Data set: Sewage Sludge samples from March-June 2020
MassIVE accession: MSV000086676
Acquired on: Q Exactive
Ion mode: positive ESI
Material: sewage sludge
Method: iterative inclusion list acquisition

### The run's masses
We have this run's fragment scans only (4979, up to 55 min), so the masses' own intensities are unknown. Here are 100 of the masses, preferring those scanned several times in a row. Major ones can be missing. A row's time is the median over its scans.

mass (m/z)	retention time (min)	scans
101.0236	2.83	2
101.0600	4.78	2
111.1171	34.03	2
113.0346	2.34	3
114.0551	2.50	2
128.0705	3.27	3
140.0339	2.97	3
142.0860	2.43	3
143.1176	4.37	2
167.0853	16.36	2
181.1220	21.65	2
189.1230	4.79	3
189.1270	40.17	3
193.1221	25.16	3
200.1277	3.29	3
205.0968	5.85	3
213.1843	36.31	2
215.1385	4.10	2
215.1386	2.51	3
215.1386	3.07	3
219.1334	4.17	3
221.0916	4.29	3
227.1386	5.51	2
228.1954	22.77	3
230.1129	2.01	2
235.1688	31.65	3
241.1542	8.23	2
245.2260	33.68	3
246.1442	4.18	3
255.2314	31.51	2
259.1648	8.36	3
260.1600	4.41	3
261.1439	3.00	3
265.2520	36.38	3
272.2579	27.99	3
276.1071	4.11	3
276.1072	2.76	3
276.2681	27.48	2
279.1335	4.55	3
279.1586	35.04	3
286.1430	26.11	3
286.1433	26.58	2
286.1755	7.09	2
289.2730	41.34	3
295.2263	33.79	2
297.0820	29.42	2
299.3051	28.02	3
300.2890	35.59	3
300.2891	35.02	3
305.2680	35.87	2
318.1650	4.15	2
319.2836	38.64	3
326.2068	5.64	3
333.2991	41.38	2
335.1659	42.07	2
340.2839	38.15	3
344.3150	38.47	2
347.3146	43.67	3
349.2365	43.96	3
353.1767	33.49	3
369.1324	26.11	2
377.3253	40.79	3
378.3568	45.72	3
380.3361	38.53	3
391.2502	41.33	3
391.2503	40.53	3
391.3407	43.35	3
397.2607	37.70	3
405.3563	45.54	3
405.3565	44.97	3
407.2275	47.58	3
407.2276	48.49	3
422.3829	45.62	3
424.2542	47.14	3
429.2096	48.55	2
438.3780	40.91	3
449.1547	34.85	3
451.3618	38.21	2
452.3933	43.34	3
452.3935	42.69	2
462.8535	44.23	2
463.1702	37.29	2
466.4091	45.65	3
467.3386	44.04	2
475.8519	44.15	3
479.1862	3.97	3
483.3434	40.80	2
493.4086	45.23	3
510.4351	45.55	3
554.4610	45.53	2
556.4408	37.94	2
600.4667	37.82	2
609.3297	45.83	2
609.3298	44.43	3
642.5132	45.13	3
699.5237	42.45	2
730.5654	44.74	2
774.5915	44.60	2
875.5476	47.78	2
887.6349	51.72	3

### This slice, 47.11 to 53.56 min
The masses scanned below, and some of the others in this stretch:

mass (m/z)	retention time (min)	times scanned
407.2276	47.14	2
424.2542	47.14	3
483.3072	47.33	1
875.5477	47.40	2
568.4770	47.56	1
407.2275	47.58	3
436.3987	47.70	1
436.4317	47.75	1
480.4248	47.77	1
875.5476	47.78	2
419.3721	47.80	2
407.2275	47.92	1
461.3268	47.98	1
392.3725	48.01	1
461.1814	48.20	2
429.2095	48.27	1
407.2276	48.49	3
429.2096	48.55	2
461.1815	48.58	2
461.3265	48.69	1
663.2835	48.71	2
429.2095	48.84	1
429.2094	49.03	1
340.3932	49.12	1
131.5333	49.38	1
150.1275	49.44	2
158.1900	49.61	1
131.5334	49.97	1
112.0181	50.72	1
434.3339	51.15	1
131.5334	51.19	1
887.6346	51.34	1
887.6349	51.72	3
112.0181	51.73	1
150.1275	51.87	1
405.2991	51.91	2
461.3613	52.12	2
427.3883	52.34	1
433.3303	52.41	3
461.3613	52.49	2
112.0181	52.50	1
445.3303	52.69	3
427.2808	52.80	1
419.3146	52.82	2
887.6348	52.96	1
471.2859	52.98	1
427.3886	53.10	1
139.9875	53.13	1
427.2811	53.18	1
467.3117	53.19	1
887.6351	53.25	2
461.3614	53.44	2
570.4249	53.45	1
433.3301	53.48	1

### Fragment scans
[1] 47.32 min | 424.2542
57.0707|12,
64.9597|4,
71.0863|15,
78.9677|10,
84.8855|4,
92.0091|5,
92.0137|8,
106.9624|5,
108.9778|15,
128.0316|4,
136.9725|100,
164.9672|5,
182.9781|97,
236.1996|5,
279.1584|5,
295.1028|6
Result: Ion C20H42NO4S2+, likely [M+NH4]+ of C20H38O4S2; structure open.
Ranked candidates for C20H38O4S2 [M+NH4]+: CCCCC(CC)COC(=O)CSSCC(=O)OCC(CC)CCCC 21%; CC(C)CCCCCOC(=O)CSSCC(=O)OCCCCCC(C)C 7%; octyl 2-[(2-octoxy-2-oxoethyl)disulfanyl]acetate, CCCCCCCCOC(=O)CSSCC(=O)OCCCCCCCC 4%; CCCCCC(CC)OC(=O)CSSCC(=O)OC(CC)CCCCC 4%; none of these 64%
Peaks: 182.9781 C4H7O4S2+; 164.9672 C4H5O3S2+; 136.9725 C3H5O2S2+; 108.9778 C2H5OS2+; 106.9624 C2H3OS2+; 78.9677 CH3S2+; 71.0863 C5H11+; 57.0707 C4H9+

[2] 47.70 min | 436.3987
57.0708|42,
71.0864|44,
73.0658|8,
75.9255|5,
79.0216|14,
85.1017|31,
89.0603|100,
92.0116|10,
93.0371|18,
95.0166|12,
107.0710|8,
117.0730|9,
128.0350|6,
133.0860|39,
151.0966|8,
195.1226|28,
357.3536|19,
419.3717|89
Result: Ion C24H54NO5+, likely [M+NH4]+ of C24H50O5; structure open. Likely class: Organooxygen compounds.
Ranked candidates for C24H50O5 [M+NH4]+: 2-[2-[2-(2-hexadecoxyethoxy)ethoxy]ethoxy]ethanol, CCCCCCCCCCCCCCCCOCCOCCOCCOCCO 49%; none of these 51%
Peaks: 195.1226 C8H19O5+; 151.0966 C6H15O4+; 107.0710 C4H11O3+; 85.1017 C6H13+; 73.0658 C4H9O+; 71.0864 C5H11+; 57.0708 C4H9+

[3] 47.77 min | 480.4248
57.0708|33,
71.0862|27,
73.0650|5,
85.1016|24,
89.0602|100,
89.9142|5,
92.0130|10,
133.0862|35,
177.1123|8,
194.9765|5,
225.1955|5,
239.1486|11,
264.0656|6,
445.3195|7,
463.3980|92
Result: Ion C26H58NO6+, likely [M+NH4]+ of C26H54O6; structure open. Likely class: Organooxygen compounds.
Ranked candidates for C26H54O6 [M+NH4]+: 2-[2-[2-[2-(2-hexadecoxyethoxy)ethoxy]ethoxy]ethoxy]ethanol, CCCCCCCCCCCCCCCCOCCOCCOCCOCCOCCO 48%; none of these 52%
Peaks: 239.1486 C10H23O6+; 85.1016 C6H13+; 73.0650 C4H9O+; 71.0862 C5H11+; 57.0708 C4H9+

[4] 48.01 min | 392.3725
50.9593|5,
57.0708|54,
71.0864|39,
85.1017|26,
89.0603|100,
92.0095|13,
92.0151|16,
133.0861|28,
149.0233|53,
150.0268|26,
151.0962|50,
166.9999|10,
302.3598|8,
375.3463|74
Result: Ion C22H50NO4+, likely [M+NH4]+ of C22H46O4; structure open.
Ranked candidates for C22H46O4 [M+NH4]+: 2-[2-(2-hexadecoxyethoxy)ethoxy]ethanol, CCCCCCCCCCCCCCCCOCCOCCOCCO 52%; 2-[2-[2-(2-hexyldecoxy)ethoxy]ethoxy]ethanol, CCCCCCCCC(CCCCCC)COCCOCCOCCO 4%; CC(C)CCCCCCCCCCCCCOCCOCCOCCO (in silico) 3%; none of these 41%
Peaks: 151.0962 C6H15O4+; 85.1017 C6H13+; 71.0864 C5H11+; 57.0708 C4H9+

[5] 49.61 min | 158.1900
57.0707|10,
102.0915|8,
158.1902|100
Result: Composition C10H24N+; not identified further. Likely class: Organonitrogen compounds.
Peaks: 158.1902 C10H24N+ (precursor); 57.0707 C4H9+

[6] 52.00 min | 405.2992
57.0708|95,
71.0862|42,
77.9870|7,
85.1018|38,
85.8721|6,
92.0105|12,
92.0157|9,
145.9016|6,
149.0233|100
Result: Ion C25H41O4+, likely [M+H]+ of C25H40O4; structure open. Likely class: Benzene and substituted derivatives.
Ranked candidates for C25H40O4 [M+H]+: 1-O-heptyl 2-O-(8-methylnonyl) benzene-1,2-dicarboxylate, CCCCCCCOC(=O)c1ccccc1C(=O)OCCCCCCCC(C)C 20%; CC(C)CCCCCCCOC(=O)c1ccccc1C(=O)OCCCCC(C)C (in silico) 10%; CC(C)CCCCCCOC(=O)c1ccccc1C(=O)OCCCCCC(C)C 5%; CCCCCCCCCCOC(=O)c1ccccc1C(=O)OC(C(C)C)C(C)C 4%; none of these 61%
Peaks: 149.0233 C8H5O3+; 85.1018 C6H13+; 71.0862 C5H11+; 57.0708 C4H9+

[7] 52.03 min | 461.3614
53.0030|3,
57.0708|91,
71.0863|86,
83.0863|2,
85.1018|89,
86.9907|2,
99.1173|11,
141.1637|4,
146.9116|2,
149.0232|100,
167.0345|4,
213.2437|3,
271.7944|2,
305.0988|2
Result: Tentatively CC(C)CCCCCCCCOC(=O)c1ccccc1C(=O)OCCCCCCCC(C)C or a related isomer (C29H48O4, [M+H]+). Likely class: Benzene and substituted derivatives.
Ranked candidates for C29H48O4 [M+H]+: CC(C)CCCCCCCCOC(=O)c1ccccc1C(=O)OCCCCCCCC(C)C 16%; 1-O-decyl 2-O-undecyl benzene-1,2-dicarboxylate, CCCCCCCCCCCOC(=O)c1ccccc1C(=O)OCCCCCCCCCC 8%; CC(C)CCCCCCCCCCOC(=O)c1ccccc1C(=O)OCCCCCC(C)C 5%; 1-O-decyl 2-O-(9-methyldecyl) benzene-1,2-dicarboxylate, CCCCCCCCCCOC(=O)c1ccccc1C(=O)OCCCCCCCCC(C)C 4%; 2-O-(8-methylnonyl) 1-O-undecyl benzene-1,2-dicarboxylate, CCCCCCCCCCCOC(=O)c1ccccc1C(=O)OCCCCCCCC(C)C 3%; none of these 64%
Peaks: 167.0345 C8H7O4+; 149.0232 C8H5O3+; 141.1637 C10H21+; 99.1173 C7H15+; 85.1018 C6H13+; 71.0863 C5H11+; 57.0708 C4H9+

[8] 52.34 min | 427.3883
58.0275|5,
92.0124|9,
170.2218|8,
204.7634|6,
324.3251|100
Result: Tentative composition C25H51N2O3+. This scan alone may not settle the call.

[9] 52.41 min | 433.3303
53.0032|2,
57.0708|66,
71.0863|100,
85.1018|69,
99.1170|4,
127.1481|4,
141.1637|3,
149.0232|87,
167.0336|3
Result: Ion C27H45O4+, likely [M+H]+ of C27H44O4; structure open. Likely class: Benzene and substituted derivatives.
Ranked candidates for C27H44O4 [M+H]+: CC(C)CCCCCCCOC(=O)c1ccccc1C(=O)OCCCCCCC(C)C 14%; 2-O-decyl 1-O-nonyl benzene-1,2-dicarboxylate, CCCCCCCCCCOC(=O)c1ccccc1C(=O)OCCCCCCCCC 9%; none of these 77%
Peaks: 149.0232 C8H5O3+; 127.1481 C9H19+; 99.1170 C7H15+; 85.1018 C6H13+; 71.0863 C5H11+; 57.0708 C4H9+

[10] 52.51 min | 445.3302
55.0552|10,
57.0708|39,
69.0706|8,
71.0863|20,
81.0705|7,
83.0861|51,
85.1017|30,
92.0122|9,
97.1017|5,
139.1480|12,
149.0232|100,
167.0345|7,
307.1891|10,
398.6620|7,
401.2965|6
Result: Ion C28H45O4+, likely [M+H]+ of C28H44O4; structure open.
Peaks: 167.0345 C8H7O4+; 149.0232 C8H5O3+; 139.1480 C10H19+; 97.1017 C7H13+; 85.1017 C6H13+; 83.0861 C6H11+; 81.0705 C6H9+; 71.0863 C5H11+; 69.0706 C5H9+; 57.0708 C4H9+; 55.0552 C4H7+

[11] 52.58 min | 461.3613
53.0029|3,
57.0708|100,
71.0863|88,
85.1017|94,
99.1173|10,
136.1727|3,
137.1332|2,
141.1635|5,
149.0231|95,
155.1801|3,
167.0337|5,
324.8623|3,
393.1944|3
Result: Tentatively CC(C)CCCCCCCCOC(=O)c1ccccc1C(=O)OCCCCCCCC(C)C or a related isomer (C29H48O4, [M+H]+). Likely class: Benzene and substituted derivatives.
Ranked candidates for C29H48O4 [M+H]+: CC(C)CCCCCCCCOC(=O)c1ccccc1C(=O)OCCCCCCCC(C)C 16%; 1-O-decyl 2-O-undecyl benzene-1,2-dicarboxylate, CCCCCCCCCCCOC(=O)c1ccccc1C(=O)OCCCCCCCCCC 8%; CC(C)CCCCCCCCCCOC(=O)c1ccccc1C(=O)OCCCCCC(C)C 5%; 1-O-decyl 2-O-(9-methyldecyl) benzene-1,2-dicarboxylate, CCCCCCCCCCOC(=O)c1ccccc1C(=O)OCCCCCCCCC(C)C 4%; 2-O-(8-methylnonyl) 1-O-undecyl benzene-1,2-dicarboxylate, CCCCCCCCCCCOC(=O)c1ccccc1C(=O)OCCCCCCCC(C)C 3%; none of these 64%
Peaks: 167.0337 C8H7O4+; 149.0231 C8H5O3+; 141.1635 C10H21+; 99.1173 C7H15+; 85.1017 C6H13+; 71.0863 C5H11+; 57.0708 C4H9+

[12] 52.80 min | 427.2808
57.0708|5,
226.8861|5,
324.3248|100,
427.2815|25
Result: Composition C25H40NaO4+; not identified further. This ion alone may not settle the call. Some main peaks are unassigned, so the spectrum may be mixed.

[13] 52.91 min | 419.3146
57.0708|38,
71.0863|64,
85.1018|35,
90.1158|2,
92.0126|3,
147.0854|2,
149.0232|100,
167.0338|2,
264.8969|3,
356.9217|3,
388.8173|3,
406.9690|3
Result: Low-mass fragments fit 149.0232 C8H5O3+, 85.1018 C6H13+. Often a marker: 149.0232 (phthalate); isomers are possible.

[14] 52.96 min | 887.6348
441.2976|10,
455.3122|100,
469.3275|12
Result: Tentative composition C54H88NaO8+.

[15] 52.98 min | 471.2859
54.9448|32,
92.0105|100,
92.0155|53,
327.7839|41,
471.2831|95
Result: Composition C27H44KO4+; not identified further. This ion alone may not settle the call.

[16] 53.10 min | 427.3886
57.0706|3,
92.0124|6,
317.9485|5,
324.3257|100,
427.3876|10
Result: Ion C25H51N2O3+, likely [M+H]+ of C25H50N2O3; structure open.

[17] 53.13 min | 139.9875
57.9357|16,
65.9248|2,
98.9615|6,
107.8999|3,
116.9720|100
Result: Reads as inorganic or metal-containing ion.

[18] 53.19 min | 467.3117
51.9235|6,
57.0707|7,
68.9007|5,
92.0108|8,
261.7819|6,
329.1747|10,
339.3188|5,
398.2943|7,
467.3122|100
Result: Composition C28H44NaO4+; not identified further. This ion alone may not settle the call.

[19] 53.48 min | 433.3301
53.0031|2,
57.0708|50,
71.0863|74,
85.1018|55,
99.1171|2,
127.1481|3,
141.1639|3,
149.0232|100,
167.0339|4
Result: Ion C27H45O4+, likely [M+H]+ of C27H44O4; structure open. Likely class: Benzene and substituted derivatives.
Ranked candidates for C27H44O4 [M+H]+: CC(C)CCCCCCCOC(=O)c1ccccc1C(=O)OCCCCCCC(C)C 14%; 2-O-decyl 1-O-nonyl benzene-1,2-dicarboxylate, CCCCCCCCCCOC(=O)c1ccccc1C(=O)OCCCCCCCCC 9%; none of these 77%
Peaks: 149.0232 C8H5O3+; 85.1018 C6H13+; 71.0863 C5H11+; 57.0708 C4H9+

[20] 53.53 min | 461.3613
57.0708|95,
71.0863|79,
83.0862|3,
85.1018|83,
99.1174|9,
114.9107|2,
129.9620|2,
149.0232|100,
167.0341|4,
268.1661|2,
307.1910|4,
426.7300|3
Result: Tentatively CC(C)CCCCCCCCOC(=O)c1ccccc1C(=O)OCCCCCCCC(C)C or a related isomer (C29H48O4, [M+H]+). Likely class: Benzene and substituted derivatives.
Ranked candidates for C29H48O4 [M+H]+: CC(C)CCCCCCCCOC(=O)c1ccccc1C(=O)OCCCCCCCC(C)C 16%; 1-O-decyl 2-O-undecyl benzene-1,2-dicarboxylate, CCCCCCCCCCCOC(=O)c1ccccc1C(=O)OCCCCCCCCCC 8%; CC(C)CCCCCCCCCCOC(=O)c1ccccc1C(=O)OCCCCCC(C)C 5%; 1-O-decyl 2-O-(9-methyldecyl) benzene-1,2-dicarboxylate, CCCCCCCCCCOC(=O)c1ccccc1C(=O)OCCCCCCCCC(C)C 4%; 2-O-(8-methylnonyl) 1-O-undecyl benzene-1,2-dicarboxylate, CCCCCCCCCCCOC(=O)c1ccccc1C(=O)OCCCCCCCC(C)C 3%; none of these 64%
Peaks: 167.0341 C8H7O4+; 149.0232 C8H5O3+; 99.1174 C7H15+; 85.1018 C6H13+; 71.0863 C5H11+; 57.0708 C4H9+

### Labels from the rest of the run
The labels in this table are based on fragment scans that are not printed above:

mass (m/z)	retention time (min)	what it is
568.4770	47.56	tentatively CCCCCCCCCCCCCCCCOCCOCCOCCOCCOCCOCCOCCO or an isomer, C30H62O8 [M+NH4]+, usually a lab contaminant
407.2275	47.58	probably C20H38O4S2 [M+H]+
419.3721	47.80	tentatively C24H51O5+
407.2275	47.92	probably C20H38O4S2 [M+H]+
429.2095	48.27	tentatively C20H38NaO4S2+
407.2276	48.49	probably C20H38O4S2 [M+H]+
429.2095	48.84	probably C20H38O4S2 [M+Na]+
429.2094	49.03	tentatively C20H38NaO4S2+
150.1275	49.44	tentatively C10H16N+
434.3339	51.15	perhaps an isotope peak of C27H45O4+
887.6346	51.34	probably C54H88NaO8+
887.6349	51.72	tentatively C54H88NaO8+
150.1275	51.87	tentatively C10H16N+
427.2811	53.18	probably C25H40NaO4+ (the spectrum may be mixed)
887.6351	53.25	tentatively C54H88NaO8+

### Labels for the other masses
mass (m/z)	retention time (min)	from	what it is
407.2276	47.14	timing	probably [M+H]+ of the molecule that gives 424.2542 (C20H38O4S2)
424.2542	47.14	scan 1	probably C20H38O4S2 [M+NH4]+
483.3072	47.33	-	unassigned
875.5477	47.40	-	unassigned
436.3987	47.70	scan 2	probably C24H50O5 [M+NH4]+
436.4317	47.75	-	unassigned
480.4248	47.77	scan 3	probably C26H54O6 [M+NH4]+
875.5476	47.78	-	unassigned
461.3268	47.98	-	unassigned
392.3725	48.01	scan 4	probably C22H46O4 [M+NH4]+
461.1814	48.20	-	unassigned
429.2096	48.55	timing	probably [M+Na]+ of the molecule that gives 407.2276 (C20H38O4S2)
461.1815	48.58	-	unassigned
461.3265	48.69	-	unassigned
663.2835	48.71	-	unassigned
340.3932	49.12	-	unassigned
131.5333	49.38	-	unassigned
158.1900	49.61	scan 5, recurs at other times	C10H24N+ (perhaps background, or a peak's tail)
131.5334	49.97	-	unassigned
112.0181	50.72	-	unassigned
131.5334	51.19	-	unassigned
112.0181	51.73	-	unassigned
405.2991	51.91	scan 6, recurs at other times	probably C25H40O4 [M+H]+ (perhaps background, or a peak's tail)
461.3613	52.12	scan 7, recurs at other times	tentatively CC(C)CCCCCCCCOC(=O)c1ccccc1C(=O)OCCCCCCCC(C)C or an isomer, C29H48O4 [M+H]+, usually a lab contaminant (perhaps background, or a peak's tail)
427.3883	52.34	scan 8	tentatively C25H51N2O3+
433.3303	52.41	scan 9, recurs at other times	probably C27H44O4 [M+H]+ (perhaps background, or a peak's tail)
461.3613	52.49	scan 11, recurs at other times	tentatively CC(C)CCCCCCCCOC(=O)c1ccccc1C(=O)OCCCCCCCC(C)C or an isomer, C29H48O4 [M+H]+, usually a lab contaminant (perhaps background, or a peak's tail)
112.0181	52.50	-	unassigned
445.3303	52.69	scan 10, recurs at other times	probably C28H44O4 [M+H]+ (perhaps background, or a peak's tail)
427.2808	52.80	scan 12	probably C25H40NaO4+ (the spectrum may be mixed)
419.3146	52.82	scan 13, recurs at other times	unassigned (perhaps background, or a peak's tail)
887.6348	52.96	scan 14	tentatively C54H88NaO8+
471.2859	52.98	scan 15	probably C27H44KO4+
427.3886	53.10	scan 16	probably C25H50N2O3 [M+H]+
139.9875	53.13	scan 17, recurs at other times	probably an inorganic or metal-containing ion (perhaps background, or a peak's tail)
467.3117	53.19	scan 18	probably C28H44NaO4+
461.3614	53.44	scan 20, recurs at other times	tentatively CC(C)CCCCCCCCOC(=O)c1ccccc1C(=O)OCCCCCCCC(C)C or an isomer, C29H48O4 [M+H]+, usually a lab contaminant (perhaps background, or a peak's tail)
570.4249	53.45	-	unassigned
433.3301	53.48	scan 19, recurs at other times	probably C27H44O4 [M+H]+ (perhaps background, or a peak's tail)

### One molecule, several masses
- At 47.14 min, 2 masses probably come from one molecule, C20H38O4S2: 424.2542 [M+NH4]+ and 407.2276 [M+H]+.
- At 48.49 min, 2 masses probably come from one molecule, C20H38O4S2: 407.2276 [M+H]+ and 429.2096 [M+Na]+.